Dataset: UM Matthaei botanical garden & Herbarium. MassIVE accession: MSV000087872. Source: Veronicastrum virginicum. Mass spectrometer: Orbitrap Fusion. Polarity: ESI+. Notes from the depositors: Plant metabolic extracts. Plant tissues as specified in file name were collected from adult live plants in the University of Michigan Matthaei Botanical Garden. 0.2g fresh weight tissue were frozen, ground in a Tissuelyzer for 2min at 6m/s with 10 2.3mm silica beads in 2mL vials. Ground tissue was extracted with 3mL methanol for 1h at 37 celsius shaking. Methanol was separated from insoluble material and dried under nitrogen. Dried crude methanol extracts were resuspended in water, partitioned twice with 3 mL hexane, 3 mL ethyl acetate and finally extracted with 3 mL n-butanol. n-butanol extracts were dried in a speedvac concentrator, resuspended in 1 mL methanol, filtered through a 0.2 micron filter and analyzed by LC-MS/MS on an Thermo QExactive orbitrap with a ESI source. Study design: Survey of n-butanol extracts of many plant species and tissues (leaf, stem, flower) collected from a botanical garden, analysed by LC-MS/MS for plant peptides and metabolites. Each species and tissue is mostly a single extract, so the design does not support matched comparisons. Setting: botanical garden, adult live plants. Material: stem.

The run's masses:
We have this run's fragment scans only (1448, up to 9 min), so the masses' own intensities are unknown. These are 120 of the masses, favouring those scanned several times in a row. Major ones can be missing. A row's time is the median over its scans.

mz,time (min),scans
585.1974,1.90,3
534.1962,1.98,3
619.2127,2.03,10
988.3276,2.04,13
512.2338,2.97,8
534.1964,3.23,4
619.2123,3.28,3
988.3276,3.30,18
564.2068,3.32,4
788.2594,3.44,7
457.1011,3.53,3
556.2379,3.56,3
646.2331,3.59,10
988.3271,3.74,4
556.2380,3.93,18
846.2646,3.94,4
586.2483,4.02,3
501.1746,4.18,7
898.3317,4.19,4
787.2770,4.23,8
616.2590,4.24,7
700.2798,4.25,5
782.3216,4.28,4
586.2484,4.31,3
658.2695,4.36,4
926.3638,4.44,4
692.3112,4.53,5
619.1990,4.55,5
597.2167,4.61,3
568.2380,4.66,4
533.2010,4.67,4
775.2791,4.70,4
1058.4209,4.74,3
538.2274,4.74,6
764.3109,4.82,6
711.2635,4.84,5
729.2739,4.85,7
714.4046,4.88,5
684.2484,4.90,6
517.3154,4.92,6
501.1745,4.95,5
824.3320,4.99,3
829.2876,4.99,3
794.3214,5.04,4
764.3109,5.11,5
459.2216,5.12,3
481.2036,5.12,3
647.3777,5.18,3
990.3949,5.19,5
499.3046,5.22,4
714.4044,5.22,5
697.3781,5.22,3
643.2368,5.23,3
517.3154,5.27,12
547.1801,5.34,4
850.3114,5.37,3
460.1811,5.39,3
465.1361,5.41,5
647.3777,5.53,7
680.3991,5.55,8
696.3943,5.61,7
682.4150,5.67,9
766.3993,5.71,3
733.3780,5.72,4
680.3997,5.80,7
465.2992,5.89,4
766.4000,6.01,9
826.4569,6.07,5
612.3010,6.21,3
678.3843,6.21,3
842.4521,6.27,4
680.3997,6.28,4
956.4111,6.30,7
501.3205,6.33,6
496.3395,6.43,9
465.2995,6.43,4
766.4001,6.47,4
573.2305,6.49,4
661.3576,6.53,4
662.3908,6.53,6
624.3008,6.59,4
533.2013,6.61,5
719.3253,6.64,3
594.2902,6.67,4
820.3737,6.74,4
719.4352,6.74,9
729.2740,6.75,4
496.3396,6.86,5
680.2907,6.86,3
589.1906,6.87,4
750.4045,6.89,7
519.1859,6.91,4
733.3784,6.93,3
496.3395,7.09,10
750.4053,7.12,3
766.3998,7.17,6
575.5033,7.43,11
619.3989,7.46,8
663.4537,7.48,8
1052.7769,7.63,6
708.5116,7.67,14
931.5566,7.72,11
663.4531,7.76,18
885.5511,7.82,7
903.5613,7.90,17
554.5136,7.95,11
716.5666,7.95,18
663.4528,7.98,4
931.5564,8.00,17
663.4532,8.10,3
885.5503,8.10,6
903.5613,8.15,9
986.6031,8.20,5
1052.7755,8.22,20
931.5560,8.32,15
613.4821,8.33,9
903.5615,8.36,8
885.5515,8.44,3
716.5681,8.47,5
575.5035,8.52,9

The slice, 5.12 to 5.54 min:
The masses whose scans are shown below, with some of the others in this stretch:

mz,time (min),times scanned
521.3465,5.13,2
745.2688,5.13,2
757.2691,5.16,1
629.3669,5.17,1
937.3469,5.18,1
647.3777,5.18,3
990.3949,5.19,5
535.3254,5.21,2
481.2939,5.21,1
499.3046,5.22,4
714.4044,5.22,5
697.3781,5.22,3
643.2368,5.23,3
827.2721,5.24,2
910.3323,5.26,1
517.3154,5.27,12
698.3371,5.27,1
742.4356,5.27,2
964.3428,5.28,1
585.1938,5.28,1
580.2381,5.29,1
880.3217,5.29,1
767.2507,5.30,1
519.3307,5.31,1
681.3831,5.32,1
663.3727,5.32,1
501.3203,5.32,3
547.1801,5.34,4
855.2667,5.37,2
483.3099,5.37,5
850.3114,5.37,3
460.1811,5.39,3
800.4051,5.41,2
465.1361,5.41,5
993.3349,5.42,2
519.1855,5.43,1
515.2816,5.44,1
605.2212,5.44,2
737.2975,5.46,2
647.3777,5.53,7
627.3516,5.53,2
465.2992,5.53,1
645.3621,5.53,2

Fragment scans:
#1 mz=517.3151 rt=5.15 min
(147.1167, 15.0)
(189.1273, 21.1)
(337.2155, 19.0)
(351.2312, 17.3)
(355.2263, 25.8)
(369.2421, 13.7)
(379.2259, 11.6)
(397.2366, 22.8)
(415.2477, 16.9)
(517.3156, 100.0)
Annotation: Ion formula probably C30H45O7+. (p = 0.88).
Peaks: 517.3156 C30H45O7+ precursor; 415.2477 C25H35O5+ loss of C5H10O2; 397.2366 C25H33O4+ loss of C5H12O3; 369.2421 C24H33O3+ loss of C6H12O4; 355.2263 C23H31O3+ loss of C7H14O4; 351.2312 C24H31O2+ loss of C6H14O5; 337.2155 C23H29O2+ loss of C7H16O5; 189.1273 C13H17O+; 147.1167 C11H15+

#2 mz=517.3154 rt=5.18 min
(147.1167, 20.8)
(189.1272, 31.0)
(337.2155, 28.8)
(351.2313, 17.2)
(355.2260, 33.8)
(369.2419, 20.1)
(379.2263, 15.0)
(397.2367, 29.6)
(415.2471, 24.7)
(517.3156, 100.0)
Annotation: Ion formula probably C30H45O7+. (p = 0.88).
Peaks: 517.3156 C30H45O7+ precursor; 415.2471 C25H35O5+ loss of C5H10O2; 397.2367 C25H33O4+ loss of C5H12O3; 369.2419 C24H33O3+ loss of C6H12O4; 355.2260 C23H31O3+ loss of C7H14O4; 351.2313 C24H31O2+ loss of C6H14O5; 337.2155 C23H29O2+ loss of C7H16O5; 189.1272 C13H17O+; 147.1167 C11H15+

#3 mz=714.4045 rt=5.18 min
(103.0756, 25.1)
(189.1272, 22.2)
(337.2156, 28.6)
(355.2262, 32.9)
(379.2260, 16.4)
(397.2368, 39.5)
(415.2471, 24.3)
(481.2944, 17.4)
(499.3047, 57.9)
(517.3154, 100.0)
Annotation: C36H60NO13+; most likely C36H56O13 as [M+NH4]+. No structure assigned. (p = 0.99). Class: Steroids and steroid derivatives.
Peaks: 517.3154 C30H45O7+ loss of C6H15NO6; 415.2471 C25H35O5+; 379.2260 C25H31O3+; 355.2262 C23H31O3+; 337.2156 C23H29O2+; 189.1272 C13H17O+; 103.0756 C5H11O2+

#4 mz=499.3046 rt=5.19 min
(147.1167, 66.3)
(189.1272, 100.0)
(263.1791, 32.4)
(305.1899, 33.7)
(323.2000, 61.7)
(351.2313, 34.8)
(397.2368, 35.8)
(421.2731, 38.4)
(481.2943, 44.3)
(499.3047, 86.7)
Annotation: Ion formula C30H43O6+; adduct and structure open. (p = 0.99).
Peaks: 499.3047 C30H43O6+ precursor; 481.2943 C30H41O5+ loss of H2O; 421.2731 C28H37O3+ loss of C2H6O3; 397.2368 C25H33O4+ loss of C5H10O2; 351.2313 C24H31O2+ loss of C6H12O4; 323.2000 C22H27O2+ loss of C8H16O4; 305.1899 C22H25O+ loss of C8H18O5; 263.1791 C20H23+; 189.1272 C13H17O+; 147.1167 C11H15+

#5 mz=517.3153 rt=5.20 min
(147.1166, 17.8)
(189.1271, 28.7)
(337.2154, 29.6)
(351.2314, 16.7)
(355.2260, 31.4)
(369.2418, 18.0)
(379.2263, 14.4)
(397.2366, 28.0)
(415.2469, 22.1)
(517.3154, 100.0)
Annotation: Ion formula probably C30H45O7+. (p = 0.88).
Peaks: 517.3154 C30H45O7+ precursor; 415.2469 C25H35O5+ loss of C5H10O2; 397.2366 C25H33O4+ loss of C5H12O3; 369.2418 C24H33O3+ loss of C6H12O4; 355.2260 C23H31O3+ loss of C7H14O4; 351.2314 C24H31O2+ loss of C6H14O5; 337.2154 C23H29O2+ loss of C7H16O5; 189.1271 C13H17O+; 147.1166 C11H15+

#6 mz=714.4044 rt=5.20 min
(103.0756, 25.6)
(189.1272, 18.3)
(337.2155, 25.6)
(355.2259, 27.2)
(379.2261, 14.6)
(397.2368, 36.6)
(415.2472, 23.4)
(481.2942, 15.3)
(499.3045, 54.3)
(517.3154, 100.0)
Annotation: C36H60NO13+; most likely C36H56O13 as [M+NH4]+. No structure assigned. (p = 0.99). Class: Steroids and steroid derivatives.
Peaks: 517.3154 C30H45O7+ loss of C6H15NO6; 415.2472 C25H35O5+; 379.2261 C25H31O3+; 355.2259 C23H31O3+; 337.2155 C23H29O2+; 189.1272 C13H17O+; 103.0756 C5H11O2+

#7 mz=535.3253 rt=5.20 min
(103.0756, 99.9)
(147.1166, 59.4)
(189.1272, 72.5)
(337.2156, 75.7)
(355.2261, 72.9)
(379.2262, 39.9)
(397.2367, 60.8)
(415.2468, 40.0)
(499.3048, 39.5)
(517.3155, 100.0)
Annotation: Ion formula probably C30H47O8+. (p = 0.65).
Peaks: 517.3155 C30H45O7+ loss of H2O; 499.3048 C30H43O6+ loss of 2 H2O; 415.2468 C25H35O5+ loss of C5H12O3; 355.2261 C23H31O3+ loss of C7H16O5; 189.1272 C13H17O+; 147.1166 C11H15+; 103.0756 C5H11O2+

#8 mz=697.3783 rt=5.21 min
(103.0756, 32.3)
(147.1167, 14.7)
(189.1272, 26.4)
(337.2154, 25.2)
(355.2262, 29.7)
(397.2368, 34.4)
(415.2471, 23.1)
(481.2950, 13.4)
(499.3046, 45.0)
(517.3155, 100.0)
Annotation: Elutes with scan 3, and together they fit one molecule, C36H56O13, as [M+NH4]+ there and [M+H]+ here. The ion is then C36H57O13+.
Peaks: 517.3155 C30H45O7+ loss of C6H12O6; 499.3046 C30H43O6+ loss of C6H14O7; 415.2471 C25H35O5+; 397.2368 C25H33O4+; 355.2262 C23H31O3+; 337.2154 C23H29O2+; 189.1272 C13H17O+; 147.1167 C11H15+; 103.0756 C5H11O2+

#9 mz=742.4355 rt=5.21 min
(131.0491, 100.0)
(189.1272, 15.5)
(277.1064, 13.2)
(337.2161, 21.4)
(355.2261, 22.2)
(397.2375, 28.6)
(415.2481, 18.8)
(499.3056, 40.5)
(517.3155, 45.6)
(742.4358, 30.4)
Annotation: Not annotated.

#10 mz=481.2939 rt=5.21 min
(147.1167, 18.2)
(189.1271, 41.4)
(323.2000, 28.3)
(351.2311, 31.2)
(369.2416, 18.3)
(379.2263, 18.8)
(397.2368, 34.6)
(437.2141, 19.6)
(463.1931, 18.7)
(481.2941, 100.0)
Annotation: [M+H-2H2O]+ of C30H44O7; a weak lead is Cucurbitacin D, CC(C)(O)C=CC(=O)C(C)(O)C1C(O)CC2(C)C3CC=C4C(CC(O)C(=O)C4(C)C)C3(C)C(=O)CC12C or something close to it. A better scan would help confirm this. (p = 0.51).
Peaks: 481.2941 C30H41O5+ precursor; 397.2368 C25H33O4+ loss of C5H8O; 379.2263 C25H31O3+ loss of C5H10O2; 369.2416 C24H33O3+ loss of C6H8O2; 351.2311 C24H31O2+ loss of C6H10O3; 323.2000 C22H27O2+ loss of C8H14O3; 189.1271 C13H17O+; 147.1167 C11H15+
Ranked candidates: Cucurbitacin D, CC(C)(O)C=CC(=O)C(C)(O)C1C(O)CC2(C)C3CC=C4C(CC(O)C(=O)C4(C)C)C3(C)C(=O)CC12C as [M+H-2H2O]+ (0.22); C=C(C)C=CC(=O)C(C)(O)C1C(O)CC2(C)C3CC=C4C(CC(O)C(=O)C4(C)C)C3(C)C(=O)CC12C as [M+H-H2O]+ (0.12); not listed (0.66)

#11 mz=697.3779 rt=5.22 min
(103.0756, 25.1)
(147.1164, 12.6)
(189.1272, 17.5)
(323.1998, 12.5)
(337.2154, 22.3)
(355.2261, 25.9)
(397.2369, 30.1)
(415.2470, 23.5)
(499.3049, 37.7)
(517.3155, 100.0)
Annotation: Comes out with scan 3, and the two masses fit one molecule, C36H56O13, as [M+NH4]+ there and [M+H]+ here. So this ion is probably C36H57O13+.
Peaks: 517.3155 C30H45O7+ loss of C6H12O6; 499.3049 C30H43O6+ loss of C6H14O7; 415.2470 C25H35O5+; 397.2369 C25H33O4+; 355.2261 C23H31O3+; 337.2154 C23H29O2+; 323.1998 C22H27O2+; 189.1272 C13H17O+; 147.1164 C11H15+; 103.0756 C5H11O2+

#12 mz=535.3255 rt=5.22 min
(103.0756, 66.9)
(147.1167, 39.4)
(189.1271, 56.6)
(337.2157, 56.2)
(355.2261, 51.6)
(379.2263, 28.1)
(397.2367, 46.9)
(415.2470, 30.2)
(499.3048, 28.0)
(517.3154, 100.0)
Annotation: Ion formula probably C30H47O8+. (p = 0.65).
Peaks: 517.3154 C30H45O7+ loss of H2O; 499.3048 C30H43O6+ loss of 2 H2O; 415.2470 C25H35O5+ loss of C5H12O3; 355.2261 C23H31O3+ loss of C7H16O5; 189.1271 C13H17O+; 147.1167 C11H15+; 103.0756 C5H11O2+

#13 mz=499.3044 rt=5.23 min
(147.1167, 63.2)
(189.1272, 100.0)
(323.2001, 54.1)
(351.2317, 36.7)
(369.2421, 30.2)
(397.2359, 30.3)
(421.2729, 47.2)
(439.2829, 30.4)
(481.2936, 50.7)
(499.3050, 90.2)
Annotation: Comes out with scan 10, and together they fit one molecule, C30H44O7, as [M+H-2H2O]+ there and [M+H-H2O]+ here. So this ion is probably C30H43O6+.
Peaks: 499.3050 C30H43O6+ precursor; 481.2936 C30H41O5+ loss of H2O; 439.2829 C28H39O4+ loss of C2H4O2; 421.2729 C28H37O3+ loss of C2H6O3; 397.2359 C25H33O4+ loss of C5H10O2; 369.2421 C24H33O3+ loss of C6H10O3; 351.2317 C24H31O2+ loss of C6H12O4; 323.2001 C22H27O2+ loss of C8H16O4; 189.1272 C13H17O+; 147.1167 C11H15+

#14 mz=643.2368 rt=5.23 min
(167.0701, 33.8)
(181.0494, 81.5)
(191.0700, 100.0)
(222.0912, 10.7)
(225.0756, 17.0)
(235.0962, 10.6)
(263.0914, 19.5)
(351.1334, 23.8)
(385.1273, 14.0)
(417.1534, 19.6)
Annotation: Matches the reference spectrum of HDPP-syringaresinol. Formula C33H38O13, ion [M+H]+, structure COc1cc(C(=O)C(CO)Oc2c(OC)cc(C3OCC4C(c5cc(OC)c(O)c(OC)c5)OCC34)cc2OC)cc(OC)c1O.
Peaks: 417.1534 C22H25O8+; 385.1273 C21H21O7+; 263.0914 C14H15O5+; 235.0962 C13H15O4+; 225.0756 C11H13O5+ (piece *C(CO)C(=O)c1cc(OC)c(O)c(OC)c1); 191.0700 C11H11O3+; 181.0494 C9H9O4+ (piece *C(=O)c1cc(OC)c(O)c(OC)c1); 167.0701 C9H11O3+

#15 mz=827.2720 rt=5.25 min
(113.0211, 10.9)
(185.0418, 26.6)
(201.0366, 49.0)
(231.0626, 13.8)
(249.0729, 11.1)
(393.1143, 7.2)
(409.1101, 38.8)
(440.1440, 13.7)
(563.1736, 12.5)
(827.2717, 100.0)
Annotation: C39H48NaO18+; most likely C39H48O18 as [M+Na]+. No structure assigned. (p = 0.95). Class: Lignan glycosides.
Peaks: 827.2717 C39H48NaO18+ precursor; 440.1440 C22H25NaO8+•; 409.1101 C17H22NaO10+; 249.0729 C11H14NaO5+; 231.0626 C11H12NaO4+; 201.0366 C6H10NaO6+; 185.0418 C6H10NaO5+; 113.0211 C3H6NaO3+

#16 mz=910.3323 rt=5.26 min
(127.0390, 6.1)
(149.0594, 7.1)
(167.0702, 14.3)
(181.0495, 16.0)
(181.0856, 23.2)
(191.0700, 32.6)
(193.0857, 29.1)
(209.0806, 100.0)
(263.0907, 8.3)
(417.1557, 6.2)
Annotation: C42H56NO21+; most likely C42H52O21 as [M+NH4]+. No structure assigned. (p = 0.94). Class: Lignan glycosides.
Peaks: 417.1557 C22H25O8+; 263.0907 C14H15O5+; 209.0806 C11H13O4+; 193.0857 C11H13O3+; 191.0700 C11H11O3+; 181.0856 C10H13O3+; 181.0495 C9H9O4+; 167.0702 C9H11O3+; 149.0594 C9H9O2+; 127.0390 C6H7O3+

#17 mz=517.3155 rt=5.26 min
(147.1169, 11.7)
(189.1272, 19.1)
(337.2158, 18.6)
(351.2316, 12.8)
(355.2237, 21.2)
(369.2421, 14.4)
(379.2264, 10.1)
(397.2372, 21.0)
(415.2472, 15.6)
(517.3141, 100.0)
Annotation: Comes out with scan 10, and together they fit one molecule, C30H44O7, as [M+H-2H2O]+ there and [M+H]+ here. So this ion is probably C30H45O7+.
Peaks: 517.3141 C30H45O7+ precursor; 415.2472 C25H35O5+ loss of C5H10O2; 397.2372 C25H33O4+ loss of C5H12O3; 369.2421 C24H33O3+ loss of C6H12O4; 351.2316 C24H31O2+ loss of C6H14O5; 337.2158 C23H29O2+ loss of C7H16O5; 189.1272 C13H17O+; 147.1169 C11H15+

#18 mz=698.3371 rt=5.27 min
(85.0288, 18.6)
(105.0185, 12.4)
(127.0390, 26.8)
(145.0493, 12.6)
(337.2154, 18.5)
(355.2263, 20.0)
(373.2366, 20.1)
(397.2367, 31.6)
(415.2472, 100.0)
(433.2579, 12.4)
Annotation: C34H52NO14+; most likely C34H48O14 as [M+NH4]+. No structure assigned. (p = 0.80).
Peaks: 433.2579 C25H37O6+; 415.2472 C25H35O5+; 397.2367 C25H33O4+; 373.2366 C23H33O4+; 355.2263 C23H31O3+; 337.2154 C23H29O2+; 145.0493 C6H9O4+; 127.0390 C6H7O3+; 105.0185 C3H5O4+; 85.0288 C4H5O2+
Ranked candidates for C34H48O14 [M+NH4]+: CC12CCC3C(CCC4=CC(OC5OCC(OC6OC(CO)C(O)C(O)C6O)C(O)C5O)CCC43C=O)C1(O)CCC2C1=CC(=O)OC1 (0.08); CC(=O)OCC12CCC(OC3OC(COC(=O)CC(=O)O)C(O)C(O)C3O)CC1CCC1C2CCC2(C)C(C3=CC(=O)OC3)CCC12O (in silico) (0.03); not listed (0.89)

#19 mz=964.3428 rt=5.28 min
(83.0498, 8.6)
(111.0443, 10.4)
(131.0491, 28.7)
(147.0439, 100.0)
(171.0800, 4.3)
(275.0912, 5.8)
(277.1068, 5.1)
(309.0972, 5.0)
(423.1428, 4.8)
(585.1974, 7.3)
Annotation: By mass alone: 111.0443 C6H7O2+, 83.0498 C5H7O+.

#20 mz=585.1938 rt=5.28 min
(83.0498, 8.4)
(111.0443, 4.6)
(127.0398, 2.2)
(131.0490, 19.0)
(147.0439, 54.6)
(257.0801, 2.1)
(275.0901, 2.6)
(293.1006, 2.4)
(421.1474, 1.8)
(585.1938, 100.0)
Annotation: Ion formula C30H33O12+; adduct and structure open. (p = 0.99).
Peaks: 585.1938 C30H33O12+ precursor; 147.0439 C9H7O2+; 131.0490 C9H7O+; 127.0398 C6H7O3+; 111.0443 C6H7O2+; 83.0498 C5H7O+

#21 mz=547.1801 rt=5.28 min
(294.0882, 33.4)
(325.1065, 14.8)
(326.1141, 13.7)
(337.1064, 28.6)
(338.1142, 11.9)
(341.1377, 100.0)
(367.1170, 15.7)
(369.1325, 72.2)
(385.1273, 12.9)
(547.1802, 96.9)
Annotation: Ion formula probably C27H31O12+. (p = 0.78).
Peaks: 547.1802 C27H31O12+ precursor; 385.1273 C21H21O7+ loss of C6H10O5; 369.1325 C21H21O6+ loss of C6H10O6; 367.1170 C21H19O6+ loss of C6H12O6; 341.1377 C20H21O5+; 338.1142 C20H18O5+•; 337.1064 C20H17O5+; 326.1141 C19H18O5+•; 325.1065 C19H17O5+; 294.0882 C18H14O4+•

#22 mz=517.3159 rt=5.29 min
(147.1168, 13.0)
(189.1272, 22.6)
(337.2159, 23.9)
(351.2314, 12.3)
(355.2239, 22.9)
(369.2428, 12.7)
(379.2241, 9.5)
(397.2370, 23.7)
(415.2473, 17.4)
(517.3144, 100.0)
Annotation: Appears at about the same time as scan 10, and together they fit one molecule, C30H44O7, as [M+H-2H2O]+ there and [M+H]+ here. The ion is then C30H45O7+.
Peaks: 517.3144 C30H45O7+ precursor; 415.2473 C25H35O5+ loss of C5H10O2; 397.2370 C25H33O4+ loss of C5H12O3; 369.2428 C24H33O3+ loss of C6H12O4; 351.2314 C24H31O2+ loss of C6H14O5; 337.2159 C23H29O2+ loss of C7H16O5; 189.1272 C13H17O+; 147.1168 C11H15+

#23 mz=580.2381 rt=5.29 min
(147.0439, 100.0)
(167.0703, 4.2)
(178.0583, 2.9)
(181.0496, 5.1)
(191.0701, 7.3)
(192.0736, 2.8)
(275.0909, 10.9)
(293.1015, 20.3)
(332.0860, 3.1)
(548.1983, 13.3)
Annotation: C28H38NO12+; most likely C28H34O12 as [M+NH4]+. No structure assigned. (p = 0.80).
Peaks: 293.1015 C15H17O6+; 275.0909 C15H15O5+; 191.0701 C11H11O3+; 181.0496 C9H9O4+; 167.0703 C9H11O3+; 147.0439 C9H7O2+
Ranked candidates for C28H34O12 [M+NH4]+: CC1OC(OCC2OC(OCc3ccccc3)C(O)C(O)C2O)C(OC(=O)C=Cc2ccc(O)cc2)C(O)C1O (0.12); CC1OC(OCC2OC(OCc3ccccc3)C(O)C(O)C2O)C(O)C(O)C1OC(=O)C=Cc1ccc(O)cc1 (0.05); not listed (0.83)

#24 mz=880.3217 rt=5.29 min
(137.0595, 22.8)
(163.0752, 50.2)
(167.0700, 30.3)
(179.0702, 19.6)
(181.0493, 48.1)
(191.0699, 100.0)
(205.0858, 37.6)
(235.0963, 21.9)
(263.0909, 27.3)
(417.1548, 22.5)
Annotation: Ion formula probably C41H54NO20+. (p = 0.62).
Peaks: 417.1548 C22H25O8+; 263.0909 C14H15O5+; 235.0963 C13H15O4+; 205.0858 C12H13O3+; 191.0699 C11H11O3+; 181.0493 C9H9O4+; 179.0702 C10H11O3+; 167.0700 C9H11O3+; 163.0752 C10H11O2+; 137.0595 C8H9O2+

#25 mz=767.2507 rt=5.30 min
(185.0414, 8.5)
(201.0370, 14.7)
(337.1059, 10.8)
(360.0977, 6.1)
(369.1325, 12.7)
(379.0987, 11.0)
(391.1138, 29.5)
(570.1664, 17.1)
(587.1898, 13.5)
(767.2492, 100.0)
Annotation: C37H44NaO16+; most likely C37H44O16 as [M+Na]+. No structure assigned. A better scan would help confirm this. (p = 0.72).
Peaks: 767.2492 C37H44NaO16+ precursor; 587.1898 C31H32NaO10+ loss of C6H12O6; 360.0977 C20H17NaO5+•; 201.0370 C6H10NaO6+; 185.0414 C6H10NaO5+

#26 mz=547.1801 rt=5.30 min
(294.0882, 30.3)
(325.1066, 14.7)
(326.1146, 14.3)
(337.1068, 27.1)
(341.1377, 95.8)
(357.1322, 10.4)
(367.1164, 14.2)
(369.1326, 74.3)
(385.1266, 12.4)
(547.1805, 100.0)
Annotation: Ion formula probably C27H31O12+. (p = 0.78).
Peaks: 547.1805 C27H31O12+ precursor; 385.1266 C21H21O7+ loss of C6H10O5; 369.1326 C21H21O6+ loss of C6H10O6; 367.1164 C21H19O6+ loss of C6H12O6; 357.1322 C20H21O6+ loss of C7H10O6; 341.1377 C20H21O5+; 337.1068 C20H17O5+; 326.1146 C19H18O5+•; 325.1066 C19H17O5+; 294.0882 C18H14O4+•

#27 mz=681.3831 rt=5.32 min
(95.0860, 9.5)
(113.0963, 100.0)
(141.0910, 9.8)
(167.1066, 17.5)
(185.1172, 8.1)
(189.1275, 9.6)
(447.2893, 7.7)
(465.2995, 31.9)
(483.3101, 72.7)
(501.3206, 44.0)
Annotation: [M+H]+ of C36H56O12; a weak lead is CC(C)(O)CCC(=O)C(C)(O)C1C(O)CC2(C)C3CC=C4C(CC(OC5OC(CO)C(O)C(O)C5O)C(=O)C4(C)C)C3(C)C(=O)CC12C or something close to it. (p = 0.51). Class: Steroids and steroid derivatives.
Peaks: 501.3206 C30H45O6+ loss of C6H12O6; 483.3101 C30H43O5+ loss of C6H14O7; 189.1275 C13H17O+; 185.1172 C10H17O3+; 167.1066 C10H15O2+; 141.0910 C8H13O2+; 113.0963 C7H13O+; 95.0860 C7H11+

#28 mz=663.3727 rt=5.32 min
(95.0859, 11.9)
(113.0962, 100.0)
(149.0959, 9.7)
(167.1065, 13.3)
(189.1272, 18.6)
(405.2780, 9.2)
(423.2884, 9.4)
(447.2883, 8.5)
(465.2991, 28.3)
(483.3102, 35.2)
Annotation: Comes out with scan 27, and the two masses fit one molecule, C36H56O12, as [M+H]+ there and [M+H-H2O]+ here. So this ion is probably C36H55O11+.
Peaks: 483.3102 C30H43O5+ loss of C6H12O6; 465.2991 C30H41O4+ loss of C6H14O7; 423.2884 C28H39O3+; 405.2780 C28H37O2+; 189.1272 C13H17O+; 167.1065 C10H15O2+; 149.0959 C10H13O+; 113.0962 C7H13O+; 95.0859 C7H11+

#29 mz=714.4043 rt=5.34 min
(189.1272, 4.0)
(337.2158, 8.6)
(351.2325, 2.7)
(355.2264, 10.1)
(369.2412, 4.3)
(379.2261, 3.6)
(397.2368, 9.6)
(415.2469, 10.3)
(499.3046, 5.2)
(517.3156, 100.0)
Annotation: C36H60NO13+; most likely C36H56O13 as [M+NH4]+. No structure assigned. (p = 0.96).
Peaks: 517.3156 C30H45O7+ loss of C6H15NO6; 415.2469 C25H35O5+; 369.2412 C24H33O3+; 355.2264 C23H31O3+; 337.2158 C23H29O2+; 189.1272 C13H17O+

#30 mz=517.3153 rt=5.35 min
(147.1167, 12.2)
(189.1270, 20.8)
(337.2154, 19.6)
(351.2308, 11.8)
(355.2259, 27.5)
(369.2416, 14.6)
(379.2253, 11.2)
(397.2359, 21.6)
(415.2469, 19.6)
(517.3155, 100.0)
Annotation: Appears at about the same time as scan 10, and together they fit one molecule, C30H44O7, as [M+H-2H2O]+ there and [M+H]+ here. That would make the ion C30H45O7+.
Peaks: 517.3155 C30H45O7+ precursor; 415.2469 C25H35O5+ loss of C5H10O2; 397.2359 C25H33O4+ loss of C5H12O3; 369.2416 C24H33O3+ loss of C6H12O4; 355.2259 C23H31O3+ loss of C7H14O4; 351.2308 C24H31O2+ loss of C6H14O5; 337.2154 C23H29O2+ loss of C7H16O5; 189.1270 C13H17O+; 147.1167 C11H15+

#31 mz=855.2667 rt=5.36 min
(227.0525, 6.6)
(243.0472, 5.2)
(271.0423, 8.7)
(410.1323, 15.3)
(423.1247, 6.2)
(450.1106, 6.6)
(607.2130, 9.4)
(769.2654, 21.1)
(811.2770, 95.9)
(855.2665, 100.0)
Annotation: C40H48NaO19+; most likely C40H48O19 as [M+Na]+. No structure assigned. (p = 0.94).
Peaks: 855.2665 C40H48NaO19+ precursor; 811.2770 C39H48NaO17+ loss of CO2; 769.2654 C37H46NaO16+ loss of C3H2O3; 607.2130 C31H36NaO11+; 271.0423 C9H12NaO8+; 243.0472 C8H12NaO7+; 227.0525 C8H12NaO6+
Ranked candidates for C40H48O19 [M+Na]+: COc1cc(C(O)C(COC2OC(COC(=O)CC(=O)O)C(O)C(O)C2O)Oc2c(OC)cc(C3OCC4C(c5ccc(O)c(OC)c5)OCC34)cc2OC)ccc1O (in silico) (0.12); not listed (0.88)

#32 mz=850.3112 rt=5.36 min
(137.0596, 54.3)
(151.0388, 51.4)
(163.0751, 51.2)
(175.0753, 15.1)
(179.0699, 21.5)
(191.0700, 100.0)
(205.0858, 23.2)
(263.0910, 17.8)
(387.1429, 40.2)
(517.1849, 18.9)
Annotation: Comes out with scan 31, and the two masses fit one molecule, C40H48O19, as [M+Na]+ there and [M+NH4]+ here. So this ion is probably C40H52NO19+.
Peaks: 517.1849 C30H29O8+; 387.1429 C21H23O7+; 263.0910 C14H15O5+; 205.0858 C12H13O3+; 191.0700 C11H11O3+; 179.0699 C10H11O3+; 175.0753 C11H11O2+; 163.0751 C10H11O2+; 151.0388 C8H7O3+; 137.0596 C8H9O2+

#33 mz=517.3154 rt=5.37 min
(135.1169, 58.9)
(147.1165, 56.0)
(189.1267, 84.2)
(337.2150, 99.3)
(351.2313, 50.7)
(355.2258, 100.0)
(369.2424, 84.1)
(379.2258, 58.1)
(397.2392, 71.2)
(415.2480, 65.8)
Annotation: Comes out with scan 10, and the two masses fit one molecule, C30H44O7, as [M+H-2H2O]+ there and [M+H]+ here. From this scan alone: Ranked ion formulas (unconfirmed): C30H45O7+ 0.85. Top candidate: [M+H]+ of C30H44O7. Assuming C30H45O7+: peaks explained: 415.2480 C25H35O5+, 397.2392 C25H33O4+, 369.2424 C24H33O3+, 355.2258 C23H31O3+, 351.2313 C24H31O2+, 337.2150 C23H29O2+, 189.1267 C13H17O+, 147.1165 C11H15+, 135.1169 C10H15+.

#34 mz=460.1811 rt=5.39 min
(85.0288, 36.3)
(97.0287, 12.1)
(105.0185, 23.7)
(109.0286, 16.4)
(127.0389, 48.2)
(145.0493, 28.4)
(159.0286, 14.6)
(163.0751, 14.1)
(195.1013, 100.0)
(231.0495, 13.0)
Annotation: C20H30NO11+; most likely C20H26O11 as [M+NH4]+. No structure assigned. (p = 0.99).
Peaks: 231.0495 C9H11O7+; 195.1013 C11H15O3+; 163.0751 C10H11O2+; 159.0286 C6H7O5+; 145.0493 C6H9O4+; 127.0389 C6H7O3+; 109.0286 C6H5O2+; 105.0185 C3H5O4+; 97.0287 C5H5O2+; 85.0288 C4H5O2+
Ranked candidates for C20H26O11 [M+NH4]+: C=CCc1cc(OC)c(OC2OC(COC(=O)CC(=O)O)C(O)C(O)C2O)c(OC)c1 (in silico) (0.11); not listed (0.89)

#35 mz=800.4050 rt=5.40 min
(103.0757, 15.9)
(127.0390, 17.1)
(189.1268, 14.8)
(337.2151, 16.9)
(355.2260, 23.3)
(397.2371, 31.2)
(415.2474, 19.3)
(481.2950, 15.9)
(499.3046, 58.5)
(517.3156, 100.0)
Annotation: C39H62NO16+; most likely C39H58O16 as [M+NH4]+. No structure assigned. (p = 0.98).
Peaks: 517.3156 C30H45O7+; 499.3046 C30H43O6+; 481.2950 C30H41O5+; 415.2474 C25H35O5+; 397.2371 C25H33O4+; 355.2260 C23H31O3+; 337.2151 C23H29O2+; 189.1268 C13H17O+; 127.0390 C6H7O3+; 103.0757 C5H11O2+

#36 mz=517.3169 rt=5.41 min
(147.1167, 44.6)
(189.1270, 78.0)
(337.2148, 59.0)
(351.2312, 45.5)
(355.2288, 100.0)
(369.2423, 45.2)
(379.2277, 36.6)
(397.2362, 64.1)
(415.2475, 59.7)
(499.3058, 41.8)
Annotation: Appears at about the same time as scan 10, and together they fit one molecule, C30H44O7, as [M+H-2H2O]+ there and [M+H]+ here. Without that clue: Ranked ion formulas (unconfirmed): C30H45O7+ 0.86; C31H41N4O3+ 0.11. Top candidate: [M+H]+ of C30H44O7. Assuming C30H45O7+: assigned product ions: 499.3058 C30H43O6+, 415.2475 C25H35O5+, 397.2362 C25H33O4+, 369.2423 C24H33O3+, 355.2288 C23H31O3+, 351.2312 C24H31O2+, 337.2148 C23H29O2+, 189.1270 C13H17O+, 147.1167 C11H15+. Losses from the precursor: H2O to 499.3058.

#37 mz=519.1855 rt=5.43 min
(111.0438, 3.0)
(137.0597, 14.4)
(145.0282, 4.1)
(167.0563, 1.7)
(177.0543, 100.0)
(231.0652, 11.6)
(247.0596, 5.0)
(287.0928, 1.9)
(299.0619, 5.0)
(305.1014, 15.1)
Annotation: C26H31O11+; most likely C26H30O11 as [M+H]+. No structure assigned. (p = 0.83).
Peaks: 305.1014 C16H17O6+; 299.0619 C9H15O11+; 247.0596 C13H11O5+; 231.0652 C13H11O4+; 177.0543 C10H9O3+; 145.0282 C9H5O2+; 137.0597 C8H9O2+

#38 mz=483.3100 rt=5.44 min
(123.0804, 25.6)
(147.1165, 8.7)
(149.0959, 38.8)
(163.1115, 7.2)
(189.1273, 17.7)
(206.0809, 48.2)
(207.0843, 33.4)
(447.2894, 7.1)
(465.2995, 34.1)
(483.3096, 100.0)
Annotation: Ion formula C30H43O5+; adduct and structure open. A better scan would help confirm this. (p = 0.97).
Peaks: 483.3096 C30H43O5+ precursor; 465.2995 C30H41O4+ loss of H2O; 447.2894 C30H39O3+ loss of 2 H2O; 189.1273 C13H17O+; 163.1115 C11H15O+; 149.0959 C10H13O+; 147.1165 C11H15+; 123.0804 C8H11O+

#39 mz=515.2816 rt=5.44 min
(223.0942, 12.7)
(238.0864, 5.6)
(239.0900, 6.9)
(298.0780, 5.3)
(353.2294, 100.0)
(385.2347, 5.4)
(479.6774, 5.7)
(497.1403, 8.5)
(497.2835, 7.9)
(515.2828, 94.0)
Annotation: Ion formula probably C24H44NaO10+. A better scan would help confirm this. (p = 0.71).
Peaks: 515.2828 C24H44NaO10+ precursor; 353.2294 C18H34NaO5+ loss of C6H10O5; 239.0900 C10H16NaO5+; 223.0942 C10H16NaO4+

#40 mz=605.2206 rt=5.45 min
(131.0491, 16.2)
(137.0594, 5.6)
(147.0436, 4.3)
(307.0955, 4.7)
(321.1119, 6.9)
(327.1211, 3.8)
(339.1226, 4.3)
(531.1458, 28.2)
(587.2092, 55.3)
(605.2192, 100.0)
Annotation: C28H38NaO13+; most likely C28H38O13 as [M+Na]+. No structure assigned. A better scan would help confirm this. (p = 0.78).
Peaks: 605.2192 C28H38NaO13+ precursor; 587.2092 C28H36NaO12+ loss of H2O; 531.1458 C24H28NaO12+ loss of C4H10O; 339.1226 C20H19O5+; 327.1211 C17H20NaO5+; 321.1119 C20H17O4+; 147.0436 C9H7O2+; 137.0594 C8H9O2+; 131.0491 C9H7O+

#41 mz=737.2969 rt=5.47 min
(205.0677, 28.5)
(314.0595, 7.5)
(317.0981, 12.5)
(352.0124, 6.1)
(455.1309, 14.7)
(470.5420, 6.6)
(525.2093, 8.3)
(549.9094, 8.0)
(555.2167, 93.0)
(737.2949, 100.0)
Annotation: Ranked ion formulas (unconfirmed): C41H46NaO11+ 0.09.

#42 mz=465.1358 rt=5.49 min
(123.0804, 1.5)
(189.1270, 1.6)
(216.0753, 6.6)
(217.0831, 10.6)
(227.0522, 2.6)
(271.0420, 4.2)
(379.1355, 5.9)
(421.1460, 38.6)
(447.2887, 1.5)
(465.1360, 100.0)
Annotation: Elutes with scan 34, and the two masses fit one molecule, C20H26O11, as [M+NH4]+ there and [M+Na]+ here. The ion is then C20H26NaO11+.
Peaks: 465.1360 C20H26NaO11+ precursor; 421.1460 C19H26NaO9+ loss of CO2; 379.1355 C17H24NaO8+ loss of C3H2O3; 271.0420 C9H12NaO8+ loss of C11H14O3; 227.0522 C8H12NaO6+; 217.0831 C11H14NaO3+; 216.0753 C11H13NaO3+•; 189.1270 C13H17O+
Ranked candidates for C20H26O11 [M+Na]+: CC=Cc1cc(OC)c(OC2OC(COC(=O)CC(=O)O)C(O)C(O)C2O)c(OC)c1 (in silico) (0.18); not listed (0.82)

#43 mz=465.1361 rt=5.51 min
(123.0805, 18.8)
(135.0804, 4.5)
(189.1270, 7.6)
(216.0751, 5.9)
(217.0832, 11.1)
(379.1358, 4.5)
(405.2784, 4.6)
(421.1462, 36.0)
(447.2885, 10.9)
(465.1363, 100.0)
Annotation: Appears at about the same time as scan 34, and the two masses fit one molecule, C20H26O11, as [M+NH4]+ there and [M+Na]+ here. The ion is then C20H26NaO11+.
Peaks: 465.1363 C20H26NaO11+ precursor; 421.1462 C19H26NaO9+ loss of CO2; 379.1358 C17H24NaO8+ loss of C3H2O3; 217.0832 C11H14NaO3+; 216.0751 C11H13NaO3+•; 189.1270 C13H17O+; 135.0804 C9H11O+; 123.0805 C8H11O+

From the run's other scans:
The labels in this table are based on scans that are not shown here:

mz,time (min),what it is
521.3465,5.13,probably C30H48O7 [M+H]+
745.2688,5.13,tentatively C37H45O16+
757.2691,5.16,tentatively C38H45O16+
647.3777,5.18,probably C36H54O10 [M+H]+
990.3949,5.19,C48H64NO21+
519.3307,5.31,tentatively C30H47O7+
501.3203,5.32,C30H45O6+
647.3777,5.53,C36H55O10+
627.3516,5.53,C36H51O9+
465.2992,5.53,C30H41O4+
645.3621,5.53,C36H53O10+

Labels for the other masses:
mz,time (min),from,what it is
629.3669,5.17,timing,probably [M+H-H2O]+ of the molecule that gives 647.3777 (C36H54O10)
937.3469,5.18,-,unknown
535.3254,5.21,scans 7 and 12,tentatively C30H47O8+
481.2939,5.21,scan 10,"tentatively Cucurbitacin D or an isomer, C30H44O7 [M+H-2H2O]+"
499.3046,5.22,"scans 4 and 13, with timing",probably [M+H-H2O]+ of the molecule that gives 481.2939 (tentatively Cucurbitacin D or an isomer)
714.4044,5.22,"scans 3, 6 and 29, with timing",probably [M+NH4]+ of the molecule that gives 697.3781 (C36H56O13)
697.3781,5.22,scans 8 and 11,probably C36H56O13 [M+H]+
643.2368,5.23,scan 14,"putatively HDPP-syringaresinol, C33H38O13 [M+H]+"
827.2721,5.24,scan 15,probably C39H48O18 [M+Na]+
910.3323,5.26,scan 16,probably C42H52O21 [M+NH4]+
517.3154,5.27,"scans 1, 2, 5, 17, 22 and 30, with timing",probably [M+H]+ of the molecule that gives 481.2939 (tentatively Cucurbitacin D or an isomer)
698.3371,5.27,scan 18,probably C34H48O14 [M+NH4]+
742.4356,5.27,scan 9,unknown
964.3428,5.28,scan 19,unknown
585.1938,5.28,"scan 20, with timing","C30H33O12+, though it may just be [M+Na]+ of the molecule that gives 580.2381 (C28H34O12)"
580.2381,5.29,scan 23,probably C28H34O12 [M+NH4]+
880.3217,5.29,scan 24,tentatively C41H54NO20+
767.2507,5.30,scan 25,probably C37H44O16 [M+Na]+
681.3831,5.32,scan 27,"tentatively CC(C)(O)CCC(=O)C(C)(O)C1C(O)CC2(C)C3CC=C4C(CC(OC5OC(CO)C(O)C(O)C5O)C(=O)C4(C)C)C3(C)C(=O)CC12C or an isomer, C36H56O12 [M+H]+"
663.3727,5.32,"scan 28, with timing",probably [M+H-H2O]+ of the molecule that gives 681.3831 (C36H56O12)
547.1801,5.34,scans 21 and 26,tentatively C27H31O12+
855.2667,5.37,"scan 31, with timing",probably [M+Na]+ of the molecule that gives 850.3114 (C40H48O19)
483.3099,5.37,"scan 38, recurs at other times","probably C30H43O5+ (perhaps background, or a peak's tail)"
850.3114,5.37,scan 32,probably C40H48O19 [M+NH4]+
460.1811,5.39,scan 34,probably C20H26O11 [M+NH4]+
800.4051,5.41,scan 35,probably C39H58O16 [M+NH4]+
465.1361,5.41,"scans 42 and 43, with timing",probably [M+Na]+ of the molecule that gives 460.1811 (C20H26O11)
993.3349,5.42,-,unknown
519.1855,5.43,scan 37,probably C26H30O11 [M+H]+
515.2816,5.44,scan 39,tentatively C24H44NaO10+
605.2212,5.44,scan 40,probably C28H38O13 [M+Na]+
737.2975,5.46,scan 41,unknown

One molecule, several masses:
- At 5.18 min, 2 masses probably come from one molecule, C36H54O10: 647.3777 [M+H]+ and 629.3669 [M+H-H2O]+.
- At 5.21 min, 3 masses probably come from one molecule, tentatively Cucurbitacin D or an isomer (C30H44O7): 481.2939 [M+H-2H2O]+, 517.3154 [M+H]+ and 499.3046 [M+H-H2O]+.
- At 5.22 min, 2 masses probably come from one molecule, C36H56O13: 697.3781 [M+H]+ and 714.4044 [M+NH4]+.
- At 5.32 min, 2 masses probably come from one molecule, tentatively CC(C)(O)CCC(=O)C(C)(O)C1C(O)CC2(C)C3CC=C4C(CC(OC5OC(CO)C(O)C(O)C5O)C(=O)C4(C)C)C3(C)C(=O)CC12C or an isomer (C36H56O12): 681.3831 [M+H]+ and 663.3727 [M+H-H2O]+.
- At 5.37 min, 2 masses probably come from one molecule, C40H48O19: 850.3114 [M+NH4]+ and 855.2667 [M+Na]+.
- At 5.39 min, 2 masses probably come from one molecule, C20H26O11: 460.1811 [M+NH4]+ and 465.1361 [M+Na]+.